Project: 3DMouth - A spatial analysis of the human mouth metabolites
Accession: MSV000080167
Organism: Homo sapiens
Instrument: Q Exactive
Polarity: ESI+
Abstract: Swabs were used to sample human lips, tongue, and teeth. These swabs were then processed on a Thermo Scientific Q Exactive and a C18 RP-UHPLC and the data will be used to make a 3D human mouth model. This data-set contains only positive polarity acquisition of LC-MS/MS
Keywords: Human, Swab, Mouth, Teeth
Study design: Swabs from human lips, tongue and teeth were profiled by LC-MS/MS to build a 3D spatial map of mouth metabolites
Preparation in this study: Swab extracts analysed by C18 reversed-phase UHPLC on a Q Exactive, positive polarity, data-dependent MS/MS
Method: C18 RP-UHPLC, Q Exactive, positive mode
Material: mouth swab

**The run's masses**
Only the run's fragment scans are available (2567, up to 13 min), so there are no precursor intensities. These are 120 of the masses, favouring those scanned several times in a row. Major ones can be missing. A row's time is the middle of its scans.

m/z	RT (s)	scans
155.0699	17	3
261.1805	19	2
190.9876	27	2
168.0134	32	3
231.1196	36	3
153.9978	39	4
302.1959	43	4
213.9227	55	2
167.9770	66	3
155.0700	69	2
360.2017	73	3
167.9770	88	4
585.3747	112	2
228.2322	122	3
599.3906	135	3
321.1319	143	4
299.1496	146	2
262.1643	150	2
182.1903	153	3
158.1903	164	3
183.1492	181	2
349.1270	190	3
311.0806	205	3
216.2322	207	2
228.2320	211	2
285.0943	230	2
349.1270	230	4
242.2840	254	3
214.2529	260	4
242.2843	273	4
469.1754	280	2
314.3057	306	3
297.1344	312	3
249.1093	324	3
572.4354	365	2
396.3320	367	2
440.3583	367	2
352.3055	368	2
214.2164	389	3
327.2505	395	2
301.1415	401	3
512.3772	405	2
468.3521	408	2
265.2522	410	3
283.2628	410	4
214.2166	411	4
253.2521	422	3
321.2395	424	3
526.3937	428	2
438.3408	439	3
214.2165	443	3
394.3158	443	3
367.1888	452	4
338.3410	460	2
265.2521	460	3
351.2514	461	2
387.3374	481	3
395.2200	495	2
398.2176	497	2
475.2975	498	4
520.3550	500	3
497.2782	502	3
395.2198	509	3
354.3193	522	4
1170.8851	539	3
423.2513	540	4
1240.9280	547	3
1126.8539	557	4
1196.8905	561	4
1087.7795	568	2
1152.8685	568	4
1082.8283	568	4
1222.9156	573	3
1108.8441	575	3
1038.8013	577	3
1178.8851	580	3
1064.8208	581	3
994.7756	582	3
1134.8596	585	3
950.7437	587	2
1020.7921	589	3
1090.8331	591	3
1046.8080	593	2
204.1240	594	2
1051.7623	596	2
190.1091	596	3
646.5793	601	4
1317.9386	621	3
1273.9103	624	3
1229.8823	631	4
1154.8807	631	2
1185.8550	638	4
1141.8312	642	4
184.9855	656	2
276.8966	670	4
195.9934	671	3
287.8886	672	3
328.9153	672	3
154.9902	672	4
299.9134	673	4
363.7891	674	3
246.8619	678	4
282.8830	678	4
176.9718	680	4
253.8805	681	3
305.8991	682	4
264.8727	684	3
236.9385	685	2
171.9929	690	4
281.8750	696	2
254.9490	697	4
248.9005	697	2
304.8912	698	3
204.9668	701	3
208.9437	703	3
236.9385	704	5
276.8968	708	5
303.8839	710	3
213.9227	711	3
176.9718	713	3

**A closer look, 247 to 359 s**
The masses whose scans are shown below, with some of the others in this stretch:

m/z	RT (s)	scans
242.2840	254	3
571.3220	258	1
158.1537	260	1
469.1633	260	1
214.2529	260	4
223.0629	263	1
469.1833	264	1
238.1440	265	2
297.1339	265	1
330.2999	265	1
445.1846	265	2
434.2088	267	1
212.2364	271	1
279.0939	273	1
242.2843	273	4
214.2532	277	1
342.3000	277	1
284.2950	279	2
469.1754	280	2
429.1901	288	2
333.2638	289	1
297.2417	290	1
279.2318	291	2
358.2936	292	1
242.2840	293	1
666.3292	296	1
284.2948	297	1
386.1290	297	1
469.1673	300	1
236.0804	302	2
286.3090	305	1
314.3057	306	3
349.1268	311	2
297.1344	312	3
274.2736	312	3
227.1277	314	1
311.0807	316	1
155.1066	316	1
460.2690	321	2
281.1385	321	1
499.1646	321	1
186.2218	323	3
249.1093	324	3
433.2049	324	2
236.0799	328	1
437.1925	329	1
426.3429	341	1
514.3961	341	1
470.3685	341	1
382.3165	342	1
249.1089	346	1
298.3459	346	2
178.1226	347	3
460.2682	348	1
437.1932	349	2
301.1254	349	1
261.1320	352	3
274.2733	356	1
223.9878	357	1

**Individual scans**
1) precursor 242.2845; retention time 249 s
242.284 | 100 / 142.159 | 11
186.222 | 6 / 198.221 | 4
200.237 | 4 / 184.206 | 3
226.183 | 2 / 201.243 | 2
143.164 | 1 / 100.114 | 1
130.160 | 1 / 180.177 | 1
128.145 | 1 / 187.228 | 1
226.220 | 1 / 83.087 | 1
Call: Composition C16H36N+; not identified further. Estimated probability 0.90. Class: Organonitrogen compounds.
Assigned peaks:
  242.284 = precursor
  200.237 = C13H30N+
  198.221 = C13H28N+
  186.222 = C12H28N+
  184.206 = C12H26N+
  142.159 = C9H20N+
  130.160 = C8H20N+
  128.145 = C8H18N+
  100.114 = C6H14N+
  83.087 = C6H11+

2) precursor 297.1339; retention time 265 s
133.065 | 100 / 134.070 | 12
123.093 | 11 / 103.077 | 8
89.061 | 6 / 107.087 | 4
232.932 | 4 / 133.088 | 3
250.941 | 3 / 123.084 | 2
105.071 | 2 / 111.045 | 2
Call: Ion C15H21O6+, likely [M+H]+ of C15H20O6; structure open. Estimated probability 0.95.
Assigned peaks:
  133.065 = C9H9O+
  103.077 = C5H11O2+
  89.061 = C4H9O2+

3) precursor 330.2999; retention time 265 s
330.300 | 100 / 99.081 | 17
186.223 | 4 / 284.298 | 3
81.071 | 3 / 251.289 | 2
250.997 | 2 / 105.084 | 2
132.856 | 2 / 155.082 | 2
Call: Composition C19H40NO3+; not identified further. Estimated probability 0.98.
Assigned peaks:
  330.300 = precursor
  284.298 = C18H38NO+
  186.223 = C12H28N+
  99.081 = C6H11O+
  81.071 = C6H9+

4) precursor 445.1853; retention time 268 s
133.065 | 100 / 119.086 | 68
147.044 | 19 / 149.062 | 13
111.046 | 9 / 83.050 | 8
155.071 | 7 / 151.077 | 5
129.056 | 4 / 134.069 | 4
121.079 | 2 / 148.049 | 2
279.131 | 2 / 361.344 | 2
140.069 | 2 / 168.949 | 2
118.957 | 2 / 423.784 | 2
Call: Composition C24H29O8+; not identified further. Estimated probability 0.99.
Assigned peaks:
  155.071 = C8H11O3+
  151.077 = C9H11O2+
  147.044 = C9H7O2+
  133.065 = C9H9O+
  129.056 = C6H9O3+
  119.086 = C9H11+
  111.046 = C6H7O2+
  83.050 = C5H7O+

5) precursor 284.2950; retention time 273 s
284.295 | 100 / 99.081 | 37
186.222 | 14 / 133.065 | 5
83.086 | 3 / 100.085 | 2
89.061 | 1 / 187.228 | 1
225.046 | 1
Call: Ion C18H38NO+, likely [M+H]+ of C18H37NO; structure open. Estimated probability 0.92.
Assigned peaks:
  284.295 = precursor
  186.222 = C12H28N+
  99.081 = C6H11O+
  83.086 = C6H11+

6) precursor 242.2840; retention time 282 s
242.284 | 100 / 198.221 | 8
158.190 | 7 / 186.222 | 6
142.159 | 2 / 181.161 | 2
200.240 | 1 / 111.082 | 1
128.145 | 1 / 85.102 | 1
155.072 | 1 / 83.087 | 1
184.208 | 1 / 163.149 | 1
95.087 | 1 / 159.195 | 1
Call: Composition C16H36N+; not identified further. Estimated probability 0.90. Class: Organonitrogen compounds.
Assigned peaks:
  242.284 = precursor
  198.221 = C13H28N+
  186.222 = C12H28N+
  184.208 = C12H26N+
  158.190 = C10H24N+
  142.159 = C9H20N+
  128.145 = C8H18N+
  85.102 = C6H13+
  83.087 = C6H11+

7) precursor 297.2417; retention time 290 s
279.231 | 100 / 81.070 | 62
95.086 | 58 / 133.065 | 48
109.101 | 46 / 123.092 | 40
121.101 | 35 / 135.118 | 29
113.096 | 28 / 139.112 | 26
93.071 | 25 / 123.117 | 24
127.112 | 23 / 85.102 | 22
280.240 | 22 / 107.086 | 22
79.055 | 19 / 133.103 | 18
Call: Composition C18H33O3+; not identified further. Estimated probability 1.00.
Assigned peaks:
  279.231 = C18H31O2+
  139.112 = C9H15O+
  135.118 = C10H15+
  133.103 = C10H13+
  133.065 = C9H9O+
  127.112 = C8H15O+
  123.117 = C9H15+
  121.101 = C9H13+
  113.096 = C7H13O+
  109.101 = C8H13+
  107.086 = C8H11+
  95.086 = C7H11+
  93.071 = C7H9+
  85.102 = C6H13+
  81.070 = C6H9+
  79.055 = C6H7+

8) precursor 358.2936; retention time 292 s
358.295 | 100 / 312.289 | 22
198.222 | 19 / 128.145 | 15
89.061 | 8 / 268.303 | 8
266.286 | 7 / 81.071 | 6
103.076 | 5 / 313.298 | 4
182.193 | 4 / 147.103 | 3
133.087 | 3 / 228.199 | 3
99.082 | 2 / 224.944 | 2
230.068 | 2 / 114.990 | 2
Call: Composition C20H40NO4+; not identified further. Estimated probability 0.94. Class: Carboxylic acids and derivatives.
Assigned peaks:
  358.295 = precursor
  312.289 = C19H38NO2+
  266.286 = C18H36N+
  198.222 = C13H28N+
  182.193 = C12H24N+
  147.103 = C7H15O3+
  128.145 = C8H18N+
  103.076 = C5H11O2+
  99.082 = C6H11O+
  81.071 = C6H9+

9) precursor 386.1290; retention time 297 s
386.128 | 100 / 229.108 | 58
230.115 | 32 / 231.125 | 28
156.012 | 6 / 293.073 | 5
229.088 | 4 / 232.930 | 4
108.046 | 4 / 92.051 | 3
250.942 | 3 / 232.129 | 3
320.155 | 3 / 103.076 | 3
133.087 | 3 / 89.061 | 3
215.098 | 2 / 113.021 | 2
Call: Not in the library, but it fragments like Sulfapyrazole (Cc1cc(NS(=O)(=O)c2ccc(N)cc2)n(-c2ccccc2)n1) offset by +57.0215 = +C2H3NO. Formula C18H19N5O3S, [M+H]+. Treat the relationship as a lead only.
Assigned peaks:
  386.128 = precursor
  293.073 = C12H13N4O3S+
  231.125 = C12H15N4O+
  230.115 = C15H18S+•
  229.108 = C12H13N4O+
  156.012 = C6H6NO2S+
  108.046 = C6H6NO+
  92.051 = C6H6N+

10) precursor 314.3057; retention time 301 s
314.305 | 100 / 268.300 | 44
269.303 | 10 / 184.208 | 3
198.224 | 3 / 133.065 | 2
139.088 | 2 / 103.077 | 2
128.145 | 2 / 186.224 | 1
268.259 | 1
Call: Ion C19H40NO2+, likely [M+H]+ of C19H39NO2; structure open. Estimated probability 0.98. Class: Carboxylic acids and derivatives.
Assigned peaks:
  314.305 = precursor
  268.300 = C18H38N+

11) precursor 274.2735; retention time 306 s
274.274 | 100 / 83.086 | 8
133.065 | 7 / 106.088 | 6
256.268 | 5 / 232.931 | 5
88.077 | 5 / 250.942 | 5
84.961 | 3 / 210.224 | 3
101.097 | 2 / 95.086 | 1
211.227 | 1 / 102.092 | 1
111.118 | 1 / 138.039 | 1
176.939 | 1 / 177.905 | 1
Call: Ion formula probably C16H36NO2+. A better scan would help confirm this.

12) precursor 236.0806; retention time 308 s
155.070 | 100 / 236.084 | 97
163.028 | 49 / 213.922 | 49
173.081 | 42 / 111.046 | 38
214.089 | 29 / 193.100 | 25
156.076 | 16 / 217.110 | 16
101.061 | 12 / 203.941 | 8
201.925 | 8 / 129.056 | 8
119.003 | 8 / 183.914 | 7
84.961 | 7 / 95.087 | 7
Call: Low-mass fragments fit 111.046 C6H7O2+. No formula scored well. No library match.

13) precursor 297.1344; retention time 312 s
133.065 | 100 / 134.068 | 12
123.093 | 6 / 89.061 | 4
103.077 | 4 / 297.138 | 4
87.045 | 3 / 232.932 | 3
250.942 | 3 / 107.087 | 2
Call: Ion C15H21O6+, likely [M+H]+ of C15H20O6; structure open. Estimated probability 0.95.
Assigned peaks:
  297.138 = precursor
  133.065 = C9H9O+
  103.077 = C5H11O2+
  89.061 = C4H9O2+

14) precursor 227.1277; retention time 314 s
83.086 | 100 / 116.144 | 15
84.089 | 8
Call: Ion formula probably C12H19O4+. Possibly formed in the source. Estimated probability 0.62.
Assigned peaks:
  83.086 = C6H11+

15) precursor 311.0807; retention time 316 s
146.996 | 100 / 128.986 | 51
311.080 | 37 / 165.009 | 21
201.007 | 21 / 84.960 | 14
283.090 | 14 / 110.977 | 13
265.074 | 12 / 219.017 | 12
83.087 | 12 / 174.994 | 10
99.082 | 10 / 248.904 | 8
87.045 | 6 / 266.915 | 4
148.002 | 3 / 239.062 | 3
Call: Neutral losses: CH2O2 to 265.074. Low-mass fragments fit 99.082 C6H11O+, 87.045 C4H7O2+, 83.087 C6H11+. No formula scored well. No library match.

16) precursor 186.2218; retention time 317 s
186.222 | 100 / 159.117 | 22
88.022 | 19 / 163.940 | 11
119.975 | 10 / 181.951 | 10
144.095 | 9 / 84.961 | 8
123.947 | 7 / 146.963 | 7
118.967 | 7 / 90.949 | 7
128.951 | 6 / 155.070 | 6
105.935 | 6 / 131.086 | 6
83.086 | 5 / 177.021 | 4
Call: Ion formula probably C12H28N+. Possibly formed in the source.

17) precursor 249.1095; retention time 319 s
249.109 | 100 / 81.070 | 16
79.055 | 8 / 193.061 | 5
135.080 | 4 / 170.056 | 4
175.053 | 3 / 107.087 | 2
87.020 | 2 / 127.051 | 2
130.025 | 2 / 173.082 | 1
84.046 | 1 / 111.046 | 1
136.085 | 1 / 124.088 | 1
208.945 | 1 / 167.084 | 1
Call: Ion formula probably C12H18NaO4+. A better scan would help confirm this. Estimated probability 0.73.
Assigned peaks:
  249.109 = precursor
  173.082 = C8H13O4+
  135.080 = C9H11O+
  111.046 = C6H7O2+
  107.087 = C8H11+
  81.070 = C6H9+
  79.055 = C6H7+

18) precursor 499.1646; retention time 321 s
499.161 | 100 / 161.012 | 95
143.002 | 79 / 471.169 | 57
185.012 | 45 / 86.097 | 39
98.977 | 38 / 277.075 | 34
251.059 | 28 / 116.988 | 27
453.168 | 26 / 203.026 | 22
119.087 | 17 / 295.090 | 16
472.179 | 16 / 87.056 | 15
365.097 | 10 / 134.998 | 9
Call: Neutral losses: CO to 471.169. Low-mass fragments fit 119.087 C9H11+, 87.056 C3H7N2O+, 86.097 C5H12N+. No formula scored well. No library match.

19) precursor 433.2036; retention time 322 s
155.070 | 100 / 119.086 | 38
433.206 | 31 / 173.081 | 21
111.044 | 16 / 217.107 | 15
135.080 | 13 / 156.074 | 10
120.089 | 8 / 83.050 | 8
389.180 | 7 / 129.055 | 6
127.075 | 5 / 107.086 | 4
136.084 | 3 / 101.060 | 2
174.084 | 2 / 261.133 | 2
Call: [M+H]+ of C20H32O10; best candidate, uncertain: 1,4,7,14,17,20-hexaoxacyclohexacosane-8,13,21,26-tetrone, O=C1CCCCC(=O)OCCOCCOC(=O)CCCCC(=O)OCCOCCO1. Estimated probability 0.64. Class: Carboxylic acids and derivatives.
Structure candidates for C20H32O10 [M+H]+, most likely first:
  1,4,7,14,17,20-hexaoxacyclohexacosane-8,13,21,26-tetrone, O=C1CCCCC(=O)OCCOCCOC(=O)CCCCC(=O)OCCOCCO1, p=0.64
  other, p=0.36
Assigned peaks:
  433.206 = precursor
  389.180 = C18H29O9+
  217.107 = C10H17O5+
  173.081 = C8H13O4+
  155.070 = C8H11O3+
  135.080 = C9H11O+
  129.055 = C6H9O3+
  127.075 = C7H11O2+
  119.086 = C9H11+
  111.044 = C6H7O2+
  107.086 = C8H11+
  83.050 = C5H7O+

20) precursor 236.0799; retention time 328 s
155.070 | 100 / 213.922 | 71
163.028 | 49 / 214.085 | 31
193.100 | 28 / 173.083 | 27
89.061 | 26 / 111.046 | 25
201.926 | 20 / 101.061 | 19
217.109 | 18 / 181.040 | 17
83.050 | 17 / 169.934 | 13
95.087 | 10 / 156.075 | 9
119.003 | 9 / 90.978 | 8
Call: Low-mass fragments fit 111.046 C6H7O2+, 101.061 C5H9O2+, 89.061 C4H9O2+, 83.050 C5H7O+. No formula scored well. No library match.

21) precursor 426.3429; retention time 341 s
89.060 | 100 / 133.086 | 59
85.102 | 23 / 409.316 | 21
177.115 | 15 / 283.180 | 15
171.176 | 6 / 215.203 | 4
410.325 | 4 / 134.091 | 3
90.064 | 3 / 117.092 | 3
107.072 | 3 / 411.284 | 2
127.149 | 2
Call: [M+NH4]+ of C21H44O7; best candidate, uncertain: CCCCCCCCCOCCOCCOCCOCCOCCOCCO. Estimated probability 0.65. Class: Organooxygen compounds.
Structure candidates for C21H44O7 [M+NH4]+, most likely first:
  CCCCCCCCCOCCOCCOCCOCCOCCOCCO, p=0.65
  other, p=0.35
Assigned peaks:
  409.316 = C21H45O7+
  177.115 = C11H15NO+•
  171.176 = C11H23O+
  133.086 = C6H13O3+
  89.060 = C4H9O2+
  85.102 = C6H13+

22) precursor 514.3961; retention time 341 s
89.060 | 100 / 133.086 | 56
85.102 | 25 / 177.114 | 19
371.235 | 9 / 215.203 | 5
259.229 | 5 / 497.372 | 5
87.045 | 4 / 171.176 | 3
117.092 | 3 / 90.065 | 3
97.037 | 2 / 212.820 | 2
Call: [M+NH4]+ of C25H52O9; best candidate, uncertain: CCCCCCCCCOCCOCCOCCOCCOCCOCCOCCOCCO. Estimated probability 0.65. Class: Organooxygen compounds.
Structure candidates for C25H52O9 [M+NH4]+, most likely first:
  CCCCCCCCCOCCOCCOCCOCCOCCOCCOCCOCCO, p=0.65
  other, p=0.35
Assigned peaks:
  497.372 = C25H53O9+
  259.229 = C15H31O3+
  215.203 = C13H27O2+
  177.114 = C11H15NO+•
  133.086 = C6H13O3+
  89.060 = C4H9O2+
  85.102 = C6H13+

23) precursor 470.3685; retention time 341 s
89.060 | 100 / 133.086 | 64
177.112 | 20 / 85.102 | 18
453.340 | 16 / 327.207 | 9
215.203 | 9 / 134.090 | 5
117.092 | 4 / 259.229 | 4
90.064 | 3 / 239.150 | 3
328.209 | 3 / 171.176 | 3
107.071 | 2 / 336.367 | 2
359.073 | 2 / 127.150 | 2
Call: [M+NH4]+ of C23H48O8; best candidate, uncertain: CCCCCCCCCOCCOCCOCCOCCOCCOCCOCCO. Estimated probability 0.62. Class: Organooxygen compounds.
Structure candidates for C23H48O8 [M+NH4]+, most likely first:
  CCCCCCCCCOCCOCCOCCOCCOCCOCCOCCO, p=0.62
  other, p=0.38
Assigned peaks:
  215.203 = C13H27O2+
  177.112 = C8H17O4+
  133.086 = C6H13O3+
  117.092 = C6H13O2+
  89.060 = C4H9O2+
  85.102 = C6H13+

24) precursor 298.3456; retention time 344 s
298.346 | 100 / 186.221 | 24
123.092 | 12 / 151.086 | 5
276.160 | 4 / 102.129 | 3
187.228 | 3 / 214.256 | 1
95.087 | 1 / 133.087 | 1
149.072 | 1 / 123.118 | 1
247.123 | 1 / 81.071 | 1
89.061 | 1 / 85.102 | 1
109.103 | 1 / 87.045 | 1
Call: Ion formula probably C20H44N+. A better scan would help confirm this. Estimated probability 0.73.
Assigned peaks:
  298.346 = precursor
  186.221 = C12H28N+
  102.129 = C6H16N+

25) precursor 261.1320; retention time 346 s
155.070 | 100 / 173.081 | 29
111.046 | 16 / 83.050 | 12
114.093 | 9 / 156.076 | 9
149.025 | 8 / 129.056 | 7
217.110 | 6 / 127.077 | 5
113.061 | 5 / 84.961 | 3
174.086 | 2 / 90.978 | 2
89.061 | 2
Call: Probably not a sample metabolite as such: magnesium adduct ion, MgC12H19N3O2+. Estimated probability 0.65.

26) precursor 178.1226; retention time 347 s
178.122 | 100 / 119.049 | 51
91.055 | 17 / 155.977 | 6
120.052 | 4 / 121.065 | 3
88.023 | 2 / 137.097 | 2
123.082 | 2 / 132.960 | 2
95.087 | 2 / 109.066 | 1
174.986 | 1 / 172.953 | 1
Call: Composition C11H16NO+; not identified further. A better scan would help confirm this. Estimated probability 0.95.
Assigned peaks:
  178.122 = precursor
  121.065 = C8H9O+
  119.049 = C8H7O+
  91.055 = C7H7+

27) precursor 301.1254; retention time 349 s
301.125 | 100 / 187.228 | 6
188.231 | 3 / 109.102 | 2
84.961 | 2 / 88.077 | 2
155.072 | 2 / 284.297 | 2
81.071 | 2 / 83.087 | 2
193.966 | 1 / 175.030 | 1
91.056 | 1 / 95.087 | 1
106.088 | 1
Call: Low-mass fragments fit 109.102 C8H13+, 106.088 C4H12NO2+, 95.087 C7H11+, 88.077 C4H10NO+, 83.087 C6H11+, 81.071 C6H9+. No formula scored well. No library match.

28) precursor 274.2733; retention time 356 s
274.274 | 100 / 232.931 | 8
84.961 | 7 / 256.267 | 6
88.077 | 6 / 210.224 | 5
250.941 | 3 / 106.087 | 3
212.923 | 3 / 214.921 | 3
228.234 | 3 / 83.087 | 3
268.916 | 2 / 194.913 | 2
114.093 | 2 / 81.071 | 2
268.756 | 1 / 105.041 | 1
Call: Ion formula probably C16H36NO2+. A better scan would help confirm this.

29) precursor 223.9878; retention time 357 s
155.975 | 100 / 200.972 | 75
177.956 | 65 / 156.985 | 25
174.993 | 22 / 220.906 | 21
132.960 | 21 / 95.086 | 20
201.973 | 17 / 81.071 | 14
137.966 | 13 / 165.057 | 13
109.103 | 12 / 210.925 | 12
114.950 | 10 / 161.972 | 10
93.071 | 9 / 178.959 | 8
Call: Likely inorganic or metal-containing ion. Estimated probability 0.80.

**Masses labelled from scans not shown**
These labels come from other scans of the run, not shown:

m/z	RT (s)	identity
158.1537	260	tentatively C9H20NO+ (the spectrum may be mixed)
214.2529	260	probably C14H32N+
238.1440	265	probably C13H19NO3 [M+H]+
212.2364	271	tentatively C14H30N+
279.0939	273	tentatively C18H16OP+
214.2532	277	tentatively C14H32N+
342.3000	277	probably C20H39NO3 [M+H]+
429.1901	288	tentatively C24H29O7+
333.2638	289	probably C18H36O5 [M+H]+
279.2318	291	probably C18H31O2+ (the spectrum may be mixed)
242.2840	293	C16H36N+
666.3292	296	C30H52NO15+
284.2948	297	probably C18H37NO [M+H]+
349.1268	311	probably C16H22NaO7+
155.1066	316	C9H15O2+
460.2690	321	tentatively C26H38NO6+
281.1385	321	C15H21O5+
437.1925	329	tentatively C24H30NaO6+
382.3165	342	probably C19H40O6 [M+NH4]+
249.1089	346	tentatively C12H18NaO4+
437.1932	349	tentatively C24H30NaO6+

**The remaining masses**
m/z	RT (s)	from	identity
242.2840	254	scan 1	C16H36N+
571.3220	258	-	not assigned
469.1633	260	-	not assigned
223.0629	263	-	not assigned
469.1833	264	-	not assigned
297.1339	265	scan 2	probably C15H20O6 [M+H]+
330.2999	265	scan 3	C19H40NO3+
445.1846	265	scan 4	C24H29O8+
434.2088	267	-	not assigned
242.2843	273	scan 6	C16H36N+
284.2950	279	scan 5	probably C18H37NO [M+H]+
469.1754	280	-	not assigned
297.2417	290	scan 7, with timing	probably [M+H-2H2O]+ of the molecule that gives 333.2638 (C18H36O5)
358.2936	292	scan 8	C20H40NO4+
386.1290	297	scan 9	probably C18H19N5O3S [M+H]+
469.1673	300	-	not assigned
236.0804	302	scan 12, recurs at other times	not assigned (perhaps background, or a peak's tail)
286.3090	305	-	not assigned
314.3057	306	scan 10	probably C19H39NO2 [M+H]+
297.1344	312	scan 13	probably C15H20O6 [M+H]+
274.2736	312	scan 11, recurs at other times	tentatively C16H36NO2+ (perhaps background, or a peak's tail)
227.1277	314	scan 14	tentatively C12H19O4+
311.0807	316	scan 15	not assigned
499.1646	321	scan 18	not assigned
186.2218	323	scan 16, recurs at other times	tentatively C12H28N+ (perhaps background, or a peak's tail)
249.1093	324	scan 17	tentatively C12H18NaO4+
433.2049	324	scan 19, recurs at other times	tentatively 1,4,7,14,17,20-hexaoxacyclohexacosane-8,13,21,26-tetrone, C20H32O10 [M+H]+, usually a lab contaminant (perhaps background, or a peak's tail)
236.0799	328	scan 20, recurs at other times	not assigned (perhaps background, or a peak's tail)
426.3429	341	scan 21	tentatively CCCCCCCCCOCCOCCOCCOCCOCCOCCO, C21H44O7 [M+NH4]+, usually a lab contaminant
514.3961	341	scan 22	tentatively CCCCCCCCCOCCOCCOCCOCCOCCOCCOCCOCCO, C25H52O9 [M+NH4]+, usually a lab contaminant
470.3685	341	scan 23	tentatively CCCCCCCCCOCCOCCOCCOCCOCCOCCOCCO, C23H48O8 [M+NH4]+, usually a lab contaminant
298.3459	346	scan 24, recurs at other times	tentatively C20H44N+ (perhaps background, or a peak's tail)
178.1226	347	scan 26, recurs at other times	probably C11H16NO+ (perhaps background, or a peak's tail)
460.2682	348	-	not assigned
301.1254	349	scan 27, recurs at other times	not assigned (perhaps background, or a peak's tail)
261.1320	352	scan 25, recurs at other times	probably a magnesium adduct ion (perhaps background, or a peak's tail)
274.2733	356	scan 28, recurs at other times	tentatively C16H36NO2+ (perhaps background, or a peak's tail)
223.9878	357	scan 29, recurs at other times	probably an inorganic or metal-containing ion (perhaps background, or a peak's tail)

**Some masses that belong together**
- At 289 s, 2 masses probably come from one molecule, C18H36O5: 333.2638 [M+H]+ and 297.2417 [M+H-2H2O]+.